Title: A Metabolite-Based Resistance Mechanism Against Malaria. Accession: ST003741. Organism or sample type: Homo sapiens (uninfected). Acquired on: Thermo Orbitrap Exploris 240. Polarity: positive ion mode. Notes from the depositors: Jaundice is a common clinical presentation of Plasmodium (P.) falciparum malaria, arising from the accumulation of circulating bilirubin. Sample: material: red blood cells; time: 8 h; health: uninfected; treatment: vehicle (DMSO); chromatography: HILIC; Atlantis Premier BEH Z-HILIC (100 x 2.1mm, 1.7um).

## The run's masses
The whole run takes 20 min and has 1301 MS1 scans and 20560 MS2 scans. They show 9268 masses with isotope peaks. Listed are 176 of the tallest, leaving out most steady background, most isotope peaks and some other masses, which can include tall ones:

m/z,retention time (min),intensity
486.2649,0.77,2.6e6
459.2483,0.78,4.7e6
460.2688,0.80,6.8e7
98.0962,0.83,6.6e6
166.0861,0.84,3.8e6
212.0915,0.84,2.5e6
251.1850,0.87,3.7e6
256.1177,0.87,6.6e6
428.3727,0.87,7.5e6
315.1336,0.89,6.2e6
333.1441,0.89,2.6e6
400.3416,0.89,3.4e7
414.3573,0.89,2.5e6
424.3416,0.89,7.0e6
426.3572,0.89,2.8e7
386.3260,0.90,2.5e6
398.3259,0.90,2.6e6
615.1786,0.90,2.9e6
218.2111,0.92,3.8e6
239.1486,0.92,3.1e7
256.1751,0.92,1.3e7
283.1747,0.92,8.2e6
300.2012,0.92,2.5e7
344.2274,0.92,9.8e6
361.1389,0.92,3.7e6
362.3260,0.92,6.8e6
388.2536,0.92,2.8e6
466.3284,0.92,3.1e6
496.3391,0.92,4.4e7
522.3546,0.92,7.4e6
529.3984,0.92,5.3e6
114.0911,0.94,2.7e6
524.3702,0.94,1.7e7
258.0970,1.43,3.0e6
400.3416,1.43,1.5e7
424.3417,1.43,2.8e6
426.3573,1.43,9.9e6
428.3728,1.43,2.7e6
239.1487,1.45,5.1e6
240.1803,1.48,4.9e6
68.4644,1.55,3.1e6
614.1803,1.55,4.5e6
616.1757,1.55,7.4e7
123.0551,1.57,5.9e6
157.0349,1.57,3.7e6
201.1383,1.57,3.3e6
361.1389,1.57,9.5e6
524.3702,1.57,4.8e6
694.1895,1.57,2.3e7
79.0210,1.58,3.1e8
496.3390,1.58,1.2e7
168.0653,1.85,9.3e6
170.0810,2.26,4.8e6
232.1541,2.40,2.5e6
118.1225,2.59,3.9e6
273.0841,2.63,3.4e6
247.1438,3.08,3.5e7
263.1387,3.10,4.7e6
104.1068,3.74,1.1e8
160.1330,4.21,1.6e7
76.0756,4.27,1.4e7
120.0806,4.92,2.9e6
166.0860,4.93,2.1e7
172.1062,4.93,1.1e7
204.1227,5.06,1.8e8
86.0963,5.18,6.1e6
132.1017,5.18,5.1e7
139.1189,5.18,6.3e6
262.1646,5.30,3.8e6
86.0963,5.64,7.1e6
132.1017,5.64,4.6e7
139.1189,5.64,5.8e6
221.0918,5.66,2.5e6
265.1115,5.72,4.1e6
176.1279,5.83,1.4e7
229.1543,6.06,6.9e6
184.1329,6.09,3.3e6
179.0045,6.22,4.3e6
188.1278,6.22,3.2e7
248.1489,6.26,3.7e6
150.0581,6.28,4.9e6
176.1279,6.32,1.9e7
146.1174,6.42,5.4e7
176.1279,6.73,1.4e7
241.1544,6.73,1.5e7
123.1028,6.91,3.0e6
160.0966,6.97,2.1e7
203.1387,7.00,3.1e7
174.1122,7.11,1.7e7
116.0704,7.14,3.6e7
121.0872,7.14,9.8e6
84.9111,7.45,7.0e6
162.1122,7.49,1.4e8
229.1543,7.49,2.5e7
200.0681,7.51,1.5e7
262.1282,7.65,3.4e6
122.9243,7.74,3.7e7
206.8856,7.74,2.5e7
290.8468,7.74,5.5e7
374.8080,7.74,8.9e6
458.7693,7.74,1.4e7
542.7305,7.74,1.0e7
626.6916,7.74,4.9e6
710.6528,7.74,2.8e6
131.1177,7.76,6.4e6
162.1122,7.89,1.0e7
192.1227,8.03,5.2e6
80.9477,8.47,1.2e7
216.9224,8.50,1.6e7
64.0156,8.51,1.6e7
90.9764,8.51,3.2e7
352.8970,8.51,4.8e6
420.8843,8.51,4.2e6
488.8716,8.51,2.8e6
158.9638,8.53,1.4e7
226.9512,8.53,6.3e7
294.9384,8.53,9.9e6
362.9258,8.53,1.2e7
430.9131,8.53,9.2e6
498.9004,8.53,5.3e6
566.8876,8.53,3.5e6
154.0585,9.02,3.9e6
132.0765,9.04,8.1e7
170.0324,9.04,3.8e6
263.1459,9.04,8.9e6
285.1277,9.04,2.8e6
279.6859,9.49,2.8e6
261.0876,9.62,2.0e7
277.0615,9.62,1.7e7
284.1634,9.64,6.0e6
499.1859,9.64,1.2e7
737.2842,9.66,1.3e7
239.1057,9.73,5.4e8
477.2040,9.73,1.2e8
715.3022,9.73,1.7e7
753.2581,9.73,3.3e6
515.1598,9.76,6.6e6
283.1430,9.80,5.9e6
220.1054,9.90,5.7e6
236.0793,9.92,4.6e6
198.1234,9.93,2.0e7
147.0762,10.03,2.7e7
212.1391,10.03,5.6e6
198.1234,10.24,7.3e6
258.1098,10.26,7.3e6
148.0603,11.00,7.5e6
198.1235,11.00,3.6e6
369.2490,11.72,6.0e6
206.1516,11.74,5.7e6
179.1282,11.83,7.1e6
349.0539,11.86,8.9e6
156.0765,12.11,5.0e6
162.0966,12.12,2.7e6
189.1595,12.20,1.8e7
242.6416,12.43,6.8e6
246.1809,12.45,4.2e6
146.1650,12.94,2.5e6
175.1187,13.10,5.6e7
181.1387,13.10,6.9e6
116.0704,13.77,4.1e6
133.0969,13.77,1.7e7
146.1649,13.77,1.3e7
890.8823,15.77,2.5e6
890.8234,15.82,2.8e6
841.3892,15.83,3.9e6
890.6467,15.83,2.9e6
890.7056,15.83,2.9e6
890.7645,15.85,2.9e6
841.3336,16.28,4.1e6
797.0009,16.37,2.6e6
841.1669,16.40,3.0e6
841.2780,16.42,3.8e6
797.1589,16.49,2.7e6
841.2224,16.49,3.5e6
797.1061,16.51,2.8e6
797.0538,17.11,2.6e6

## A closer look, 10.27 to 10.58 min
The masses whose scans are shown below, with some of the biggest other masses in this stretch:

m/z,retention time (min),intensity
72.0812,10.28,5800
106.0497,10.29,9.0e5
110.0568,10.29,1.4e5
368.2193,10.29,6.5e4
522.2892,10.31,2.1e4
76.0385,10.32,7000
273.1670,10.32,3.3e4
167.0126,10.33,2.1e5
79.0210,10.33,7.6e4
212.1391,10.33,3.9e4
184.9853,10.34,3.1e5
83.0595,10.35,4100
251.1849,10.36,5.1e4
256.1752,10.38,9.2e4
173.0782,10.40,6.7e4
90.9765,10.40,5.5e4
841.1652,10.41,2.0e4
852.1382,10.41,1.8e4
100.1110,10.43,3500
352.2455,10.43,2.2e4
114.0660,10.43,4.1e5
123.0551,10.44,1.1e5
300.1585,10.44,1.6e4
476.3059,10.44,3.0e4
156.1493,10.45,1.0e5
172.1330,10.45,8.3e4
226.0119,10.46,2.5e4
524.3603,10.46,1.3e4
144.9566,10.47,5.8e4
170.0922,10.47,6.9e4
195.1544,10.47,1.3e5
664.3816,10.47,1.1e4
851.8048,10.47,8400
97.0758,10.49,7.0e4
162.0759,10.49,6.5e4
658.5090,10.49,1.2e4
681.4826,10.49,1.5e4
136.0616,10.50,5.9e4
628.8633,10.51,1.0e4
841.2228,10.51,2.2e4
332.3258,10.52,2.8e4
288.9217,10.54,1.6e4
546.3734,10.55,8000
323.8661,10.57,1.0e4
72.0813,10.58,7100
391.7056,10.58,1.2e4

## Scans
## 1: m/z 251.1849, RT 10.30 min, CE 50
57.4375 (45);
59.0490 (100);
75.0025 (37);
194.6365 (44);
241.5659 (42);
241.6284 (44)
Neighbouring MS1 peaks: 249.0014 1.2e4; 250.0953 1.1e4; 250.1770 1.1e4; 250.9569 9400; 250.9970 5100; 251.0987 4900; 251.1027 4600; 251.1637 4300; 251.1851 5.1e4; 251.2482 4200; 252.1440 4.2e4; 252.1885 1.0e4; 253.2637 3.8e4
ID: Ion formula probably C12H27O5+. A better scan would help confirm this. Much of the strong signal is not assigned to this ion.

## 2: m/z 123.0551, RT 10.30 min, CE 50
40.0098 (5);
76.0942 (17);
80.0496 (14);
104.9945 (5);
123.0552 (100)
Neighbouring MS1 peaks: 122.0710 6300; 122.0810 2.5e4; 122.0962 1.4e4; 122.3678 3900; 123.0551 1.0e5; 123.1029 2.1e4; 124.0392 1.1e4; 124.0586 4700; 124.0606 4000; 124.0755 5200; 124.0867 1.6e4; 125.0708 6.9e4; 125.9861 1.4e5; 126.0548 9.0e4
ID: Ion formula probably C6H7N2O+.

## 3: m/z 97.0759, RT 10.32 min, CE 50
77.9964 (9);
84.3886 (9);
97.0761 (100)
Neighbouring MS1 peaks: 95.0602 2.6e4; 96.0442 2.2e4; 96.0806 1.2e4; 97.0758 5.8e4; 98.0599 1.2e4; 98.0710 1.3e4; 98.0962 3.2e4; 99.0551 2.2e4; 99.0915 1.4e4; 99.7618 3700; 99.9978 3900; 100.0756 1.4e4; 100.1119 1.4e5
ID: The ion is C5H9N2+. A better scan would help confirm this.

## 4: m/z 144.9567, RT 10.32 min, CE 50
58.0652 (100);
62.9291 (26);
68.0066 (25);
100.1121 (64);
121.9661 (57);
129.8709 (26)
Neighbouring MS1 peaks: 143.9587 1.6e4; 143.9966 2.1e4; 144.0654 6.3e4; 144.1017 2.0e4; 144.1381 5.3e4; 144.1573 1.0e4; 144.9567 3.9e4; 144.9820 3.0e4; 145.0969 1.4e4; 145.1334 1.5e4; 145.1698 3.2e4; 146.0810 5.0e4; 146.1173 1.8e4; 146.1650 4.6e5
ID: Likely inorganic or metal-containing ion. The spectrum may be mixed.

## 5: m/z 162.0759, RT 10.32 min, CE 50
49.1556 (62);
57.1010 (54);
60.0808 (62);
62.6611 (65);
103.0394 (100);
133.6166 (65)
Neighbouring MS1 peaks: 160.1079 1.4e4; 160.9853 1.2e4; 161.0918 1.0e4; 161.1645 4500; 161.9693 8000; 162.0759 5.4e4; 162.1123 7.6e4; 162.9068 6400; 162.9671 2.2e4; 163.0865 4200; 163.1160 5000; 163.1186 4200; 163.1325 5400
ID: Likely formula C6H11NO4 ([M+H]+, ion C6H12NO4+). The spectrum may be mixed.

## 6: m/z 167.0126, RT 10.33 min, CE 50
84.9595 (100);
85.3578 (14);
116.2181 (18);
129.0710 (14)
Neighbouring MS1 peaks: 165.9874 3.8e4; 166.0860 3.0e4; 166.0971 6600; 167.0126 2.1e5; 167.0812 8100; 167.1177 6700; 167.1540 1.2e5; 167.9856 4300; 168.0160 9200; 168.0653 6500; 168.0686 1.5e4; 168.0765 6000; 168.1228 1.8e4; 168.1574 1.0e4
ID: Likely inorganic or metal-containing ion. A better scan would help confirm this.

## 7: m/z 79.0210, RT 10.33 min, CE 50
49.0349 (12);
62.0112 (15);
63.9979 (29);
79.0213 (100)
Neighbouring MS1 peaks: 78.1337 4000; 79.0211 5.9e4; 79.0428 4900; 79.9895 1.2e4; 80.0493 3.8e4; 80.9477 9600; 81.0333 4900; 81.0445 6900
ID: Ion formula probably C2H7OS+.

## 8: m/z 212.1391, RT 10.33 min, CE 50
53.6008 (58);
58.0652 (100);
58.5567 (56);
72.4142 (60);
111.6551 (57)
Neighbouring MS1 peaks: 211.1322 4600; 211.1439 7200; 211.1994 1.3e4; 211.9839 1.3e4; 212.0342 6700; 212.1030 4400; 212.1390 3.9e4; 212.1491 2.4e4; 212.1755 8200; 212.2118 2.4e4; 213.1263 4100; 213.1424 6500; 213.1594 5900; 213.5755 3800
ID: The ion is C10H18N3O2+. A better scan would help confirm this. Much of the strong signal is not assigned to this ion. The spectrum may be mixed.

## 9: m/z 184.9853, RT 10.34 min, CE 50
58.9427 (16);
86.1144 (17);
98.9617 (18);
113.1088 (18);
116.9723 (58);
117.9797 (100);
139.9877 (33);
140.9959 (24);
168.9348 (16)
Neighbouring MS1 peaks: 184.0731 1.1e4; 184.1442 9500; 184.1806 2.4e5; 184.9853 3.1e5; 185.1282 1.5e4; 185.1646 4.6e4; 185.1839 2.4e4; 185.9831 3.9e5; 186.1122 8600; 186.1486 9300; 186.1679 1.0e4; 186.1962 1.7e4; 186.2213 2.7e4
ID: Likely inorganic or metal-containing ion.

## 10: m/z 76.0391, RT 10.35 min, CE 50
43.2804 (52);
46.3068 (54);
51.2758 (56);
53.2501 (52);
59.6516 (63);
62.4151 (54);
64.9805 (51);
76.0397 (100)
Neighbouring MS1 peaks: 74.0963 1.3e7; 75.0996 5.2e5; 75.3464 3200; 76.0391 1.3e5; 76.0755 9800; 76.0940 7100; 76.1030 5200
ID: Ion formula probably C2H6NO2+. A better scan would help confirm this. Much of the strong signal is not assigned to this ion.

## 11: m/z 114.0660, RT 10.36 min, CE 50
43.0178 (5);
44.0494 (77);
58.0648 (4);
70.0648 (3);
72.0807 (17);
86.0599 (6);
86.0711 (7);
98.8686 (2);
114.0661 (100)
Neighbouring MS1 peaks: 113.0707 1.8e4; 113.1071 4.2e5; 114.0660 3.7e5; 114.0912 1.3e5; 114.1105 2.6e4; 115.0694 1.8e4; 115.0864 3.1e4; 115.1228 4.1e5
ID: Likely Creatinine, CN1CC(=O)NC1=N (C4H7N3O, [M+H]+). Likely class: Carboxylic acids and derivatives.
Fragment ions: 114.0661 C4H8N3O+ (precursor) | 86.0711 C3H8N3+ | 58.0648 C3H8N+ | 44.0494 C2H6N+ | 43.0178 C2H3O+
Chance of each structure for C4H7N3O [M+H]+: 0.87 Creatinine, CN1CC(=O)NC1=N | 0.13 something else

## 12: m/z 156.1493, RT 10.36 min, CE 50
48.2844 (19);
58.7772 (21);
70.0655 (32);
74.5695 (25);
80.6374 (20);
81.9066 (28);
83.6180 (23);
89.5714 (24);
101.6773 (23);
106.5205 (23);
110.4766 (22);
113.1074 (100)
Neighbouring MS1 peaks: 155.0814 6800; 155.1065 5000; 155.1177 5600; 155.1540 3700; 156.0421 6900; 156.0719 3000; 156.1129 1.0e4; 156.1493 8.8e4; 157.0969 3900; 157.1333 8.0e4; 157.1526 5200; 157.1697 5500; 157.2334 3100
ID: Likely formula C8H17N3 ([M+H]+, ion C8H18N3+). Much of the strong signal is not assigned to this ion.

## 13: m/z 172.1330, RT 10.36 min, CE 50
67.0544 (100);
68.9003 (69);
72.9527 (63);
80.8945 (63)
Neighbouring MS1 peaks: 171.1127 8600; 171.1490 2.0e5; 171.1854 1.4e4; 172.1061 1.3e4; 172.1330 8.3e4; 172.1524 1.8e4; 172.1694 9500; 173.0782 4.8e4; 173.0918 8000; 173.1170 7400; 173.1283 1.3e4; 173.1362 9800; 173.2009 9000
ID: The ion is C9H18NO2+. Much of the strong signal is not assigned to this ion.

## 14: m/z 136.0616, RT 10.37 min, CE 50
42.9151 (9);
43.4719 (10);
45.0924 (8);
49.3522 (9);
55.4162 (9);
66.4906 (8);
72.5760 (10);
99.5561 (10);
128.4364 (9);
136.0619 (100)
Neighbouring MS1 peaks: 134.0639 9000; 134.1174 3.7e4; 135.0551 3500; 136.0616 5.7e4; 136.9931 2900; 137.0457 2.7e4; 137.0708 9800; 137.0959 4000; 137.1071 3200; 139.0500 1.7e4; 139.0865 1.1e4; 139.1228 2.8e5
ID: The ion is C5H6N5+. A better scan would help confirm this.

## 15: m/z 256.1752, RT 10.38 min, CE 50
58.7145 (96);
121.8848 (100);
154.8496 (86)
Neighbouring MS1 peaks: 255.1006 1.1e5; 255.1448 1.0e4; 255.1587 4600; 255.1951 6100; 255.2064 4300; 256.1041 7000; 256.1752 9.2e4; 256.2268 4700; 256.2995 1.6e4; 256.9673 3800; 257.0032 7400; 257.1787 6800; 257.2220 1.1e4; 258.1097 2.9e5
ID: The ion is C10H26NO6+. This ion alone may not settle the call. Much of the strong signal is not assigned to this ion.

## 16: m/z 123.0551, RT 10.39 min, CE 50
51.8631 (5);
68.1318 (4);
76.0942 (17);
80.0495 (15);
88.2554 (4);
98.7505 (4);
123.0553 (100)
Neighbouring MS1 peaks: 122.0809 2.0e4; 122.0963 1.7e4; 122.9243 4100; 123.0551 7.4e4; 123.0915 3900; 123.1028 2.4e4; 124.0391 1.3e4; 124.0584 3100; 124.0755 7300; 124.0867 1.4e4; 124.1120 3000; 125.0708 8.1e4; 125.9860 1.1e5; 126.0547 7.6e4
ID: The ion is C6H7N2O+. A better scan would help confirm this.

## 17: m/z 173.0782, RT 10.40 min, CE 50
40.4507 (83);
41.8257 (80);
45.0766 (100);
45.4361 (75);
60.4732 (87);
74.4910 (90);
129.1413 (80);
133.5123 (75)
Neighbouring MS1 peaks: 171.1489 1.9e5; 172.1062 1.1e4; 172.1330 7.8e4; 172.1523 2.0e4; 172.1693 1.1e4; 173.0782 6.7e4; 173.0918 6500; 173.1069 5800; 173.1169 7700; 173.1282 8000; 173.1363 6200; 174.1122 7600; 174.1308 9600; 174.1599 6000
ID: The ion is C6H14NaO4+. This ion alone may not settle the call. Much of the strong signal is not assigned to this ion.

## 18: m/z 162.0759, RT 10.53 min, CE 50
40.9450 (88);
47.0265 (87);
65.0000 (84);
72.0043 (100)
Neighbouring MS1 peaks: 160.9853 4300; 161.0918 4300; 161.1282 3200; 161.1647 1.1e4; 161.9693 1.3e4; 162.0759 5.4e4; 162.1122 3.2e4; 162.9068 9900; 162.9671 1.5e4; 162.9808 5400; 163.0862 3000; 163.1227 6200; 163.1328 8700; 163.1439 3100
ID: Ion formula probably C6H12NO4+. Much of the strong signal is not assigned to this ion.

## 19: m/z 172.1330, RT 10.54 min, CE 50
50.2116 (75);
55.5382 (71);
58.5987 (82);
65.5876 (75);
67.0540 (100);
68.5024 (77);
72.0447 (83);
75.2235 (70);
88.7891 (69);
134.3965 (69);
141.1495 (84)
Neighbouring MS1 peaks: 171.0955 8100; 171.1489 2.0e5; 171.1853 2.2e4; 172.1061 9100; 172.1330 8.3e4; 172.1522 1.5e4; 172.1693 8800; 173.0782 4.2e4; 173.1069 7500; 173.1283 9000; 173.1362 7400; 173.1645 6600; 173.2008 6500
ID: The ion is C9H18NO2+. Much of the strong signal is not assigned to this ion.

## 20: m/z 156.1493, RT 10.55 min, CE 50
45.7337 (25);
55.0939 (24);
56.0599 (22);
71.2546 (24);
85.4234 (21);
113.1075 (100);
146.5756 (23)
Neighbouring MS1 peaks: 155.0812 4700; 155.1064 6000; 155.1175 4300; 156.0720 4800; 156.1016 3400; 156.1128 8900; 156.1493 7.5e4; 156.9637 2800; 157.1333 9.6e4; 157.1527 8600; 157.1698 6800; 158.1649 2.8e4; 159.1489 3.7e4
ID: The ion is C8H18N3+. A better scan would help confirm this. Much of the strong signal is not assigned to this ion.

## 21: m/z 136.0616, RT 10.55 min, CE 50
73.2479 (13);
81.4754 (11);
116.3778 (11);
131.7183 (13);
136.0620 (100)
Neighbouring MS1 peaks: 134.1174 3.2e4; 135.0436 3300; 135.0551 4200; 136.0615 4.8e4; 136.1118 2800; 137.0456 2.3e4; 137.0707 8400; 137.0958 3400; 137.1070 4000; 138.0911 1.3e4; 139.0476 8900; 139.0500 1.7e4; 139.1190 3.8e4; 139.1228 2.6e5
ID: The ion is C5H6N5+. A better scan would help confirm this.

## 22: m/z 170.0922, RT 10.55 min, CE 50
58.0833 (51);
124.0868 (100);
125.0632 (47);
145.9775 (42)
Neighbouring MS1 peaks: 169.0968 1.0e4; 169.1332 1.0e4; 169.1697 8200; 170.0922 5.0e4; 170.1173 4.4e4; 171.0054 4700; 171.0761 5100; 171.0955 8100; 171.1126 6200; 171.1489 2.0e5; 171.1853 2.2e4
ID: Likely formula C7H11N3O2 ([M+H]+, ion C7H12N3O2+). Much of the strong signal is not assigned to this ion. The spectrum may be mixed.

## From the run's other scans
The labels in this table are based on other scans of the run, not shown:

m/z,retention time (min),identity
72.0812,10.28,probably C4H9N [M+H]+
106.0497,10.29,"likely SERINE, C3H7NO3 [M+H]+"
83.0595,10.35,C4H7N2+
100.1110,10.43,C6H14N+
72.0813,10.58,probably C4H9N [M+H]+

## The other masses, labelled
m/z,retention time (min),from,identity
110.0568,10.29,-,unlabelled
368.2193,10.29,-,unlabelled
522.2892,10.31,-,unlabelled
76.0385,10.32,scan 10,tentatively C2H6NO2+ (the spectrum may be mixed)
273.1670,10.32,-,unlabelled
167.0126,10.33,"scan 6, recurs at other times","probably an inorganic or metal-containing ion (perhaps background, or a peak's tail)"
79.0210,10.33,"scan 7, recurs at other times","tentatively C2H7OS+ (perhaps background, or a peak's tail)"
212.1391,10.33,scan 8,probably C10H18N3O2+ (the spectrum may be mixed)
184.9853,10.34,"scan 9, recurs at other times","probably an inorganic or metal-containing ion (perhaps background, or a peak's tail)"
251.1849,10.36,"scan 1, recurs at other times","tentatively C12H27O5+ (the spectrum may be mixed) (perhaps background, or a peak's tail)"
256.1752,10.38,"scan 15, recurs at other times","probably C10H26NO6+ (the spectrum may be mixed) (perhaps background, or a peak's tail)"
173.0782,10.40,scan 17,probably C6H14NaO4+ (the spectrum may be mixed)
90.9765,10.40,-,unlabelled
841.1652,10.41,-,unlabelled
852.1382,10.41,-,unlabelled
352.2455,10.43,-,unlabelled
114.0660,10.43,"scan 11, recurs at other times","likely Creatinine, C4H7N3O [M+H]+ (perhaps background, or a peak's tail)"
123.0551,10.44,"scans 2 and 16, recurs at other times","tentatively C6H7N2O+ (perhaps background, or a peak's tail)"
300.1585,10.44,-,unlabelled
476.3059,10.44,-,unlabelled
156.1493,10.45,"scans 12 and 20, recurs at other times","probably C8H17N3 [M+H]+ (the spectrum may be mixed) (perhaps background, or a peak's tail)"
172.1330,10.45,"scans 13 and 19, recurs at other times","probably C9H18NO2+ (the spectrum may be mixed) (perhaps background, or a peak's tail)"
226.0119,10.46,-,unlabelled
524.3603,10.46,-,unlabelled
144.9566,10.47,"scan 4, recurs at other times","probably an inorganic or metal-containing ion (perhaps background, or a peak's tail)"
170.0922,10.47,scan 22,probably C7H11N3O2 [M+H]+ (the spectrum may be mixed)
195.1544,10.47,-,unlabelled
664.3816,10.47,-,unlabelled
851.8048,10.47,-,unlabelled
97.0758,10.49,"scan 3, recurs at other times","probably C5H9N2+ (perhaps background, or a peak's tail)"
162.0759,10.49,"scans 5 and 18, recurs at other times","probably C6H11NO4 [M+H]+ (the spectrum may be mixed) (perhaps background, or a peak's tail)"
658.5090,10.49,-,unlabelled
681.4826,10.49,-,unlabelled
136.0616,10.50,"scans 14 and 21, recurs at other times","probably C5H6N5+ (perhaps background, or a peak's tail)"
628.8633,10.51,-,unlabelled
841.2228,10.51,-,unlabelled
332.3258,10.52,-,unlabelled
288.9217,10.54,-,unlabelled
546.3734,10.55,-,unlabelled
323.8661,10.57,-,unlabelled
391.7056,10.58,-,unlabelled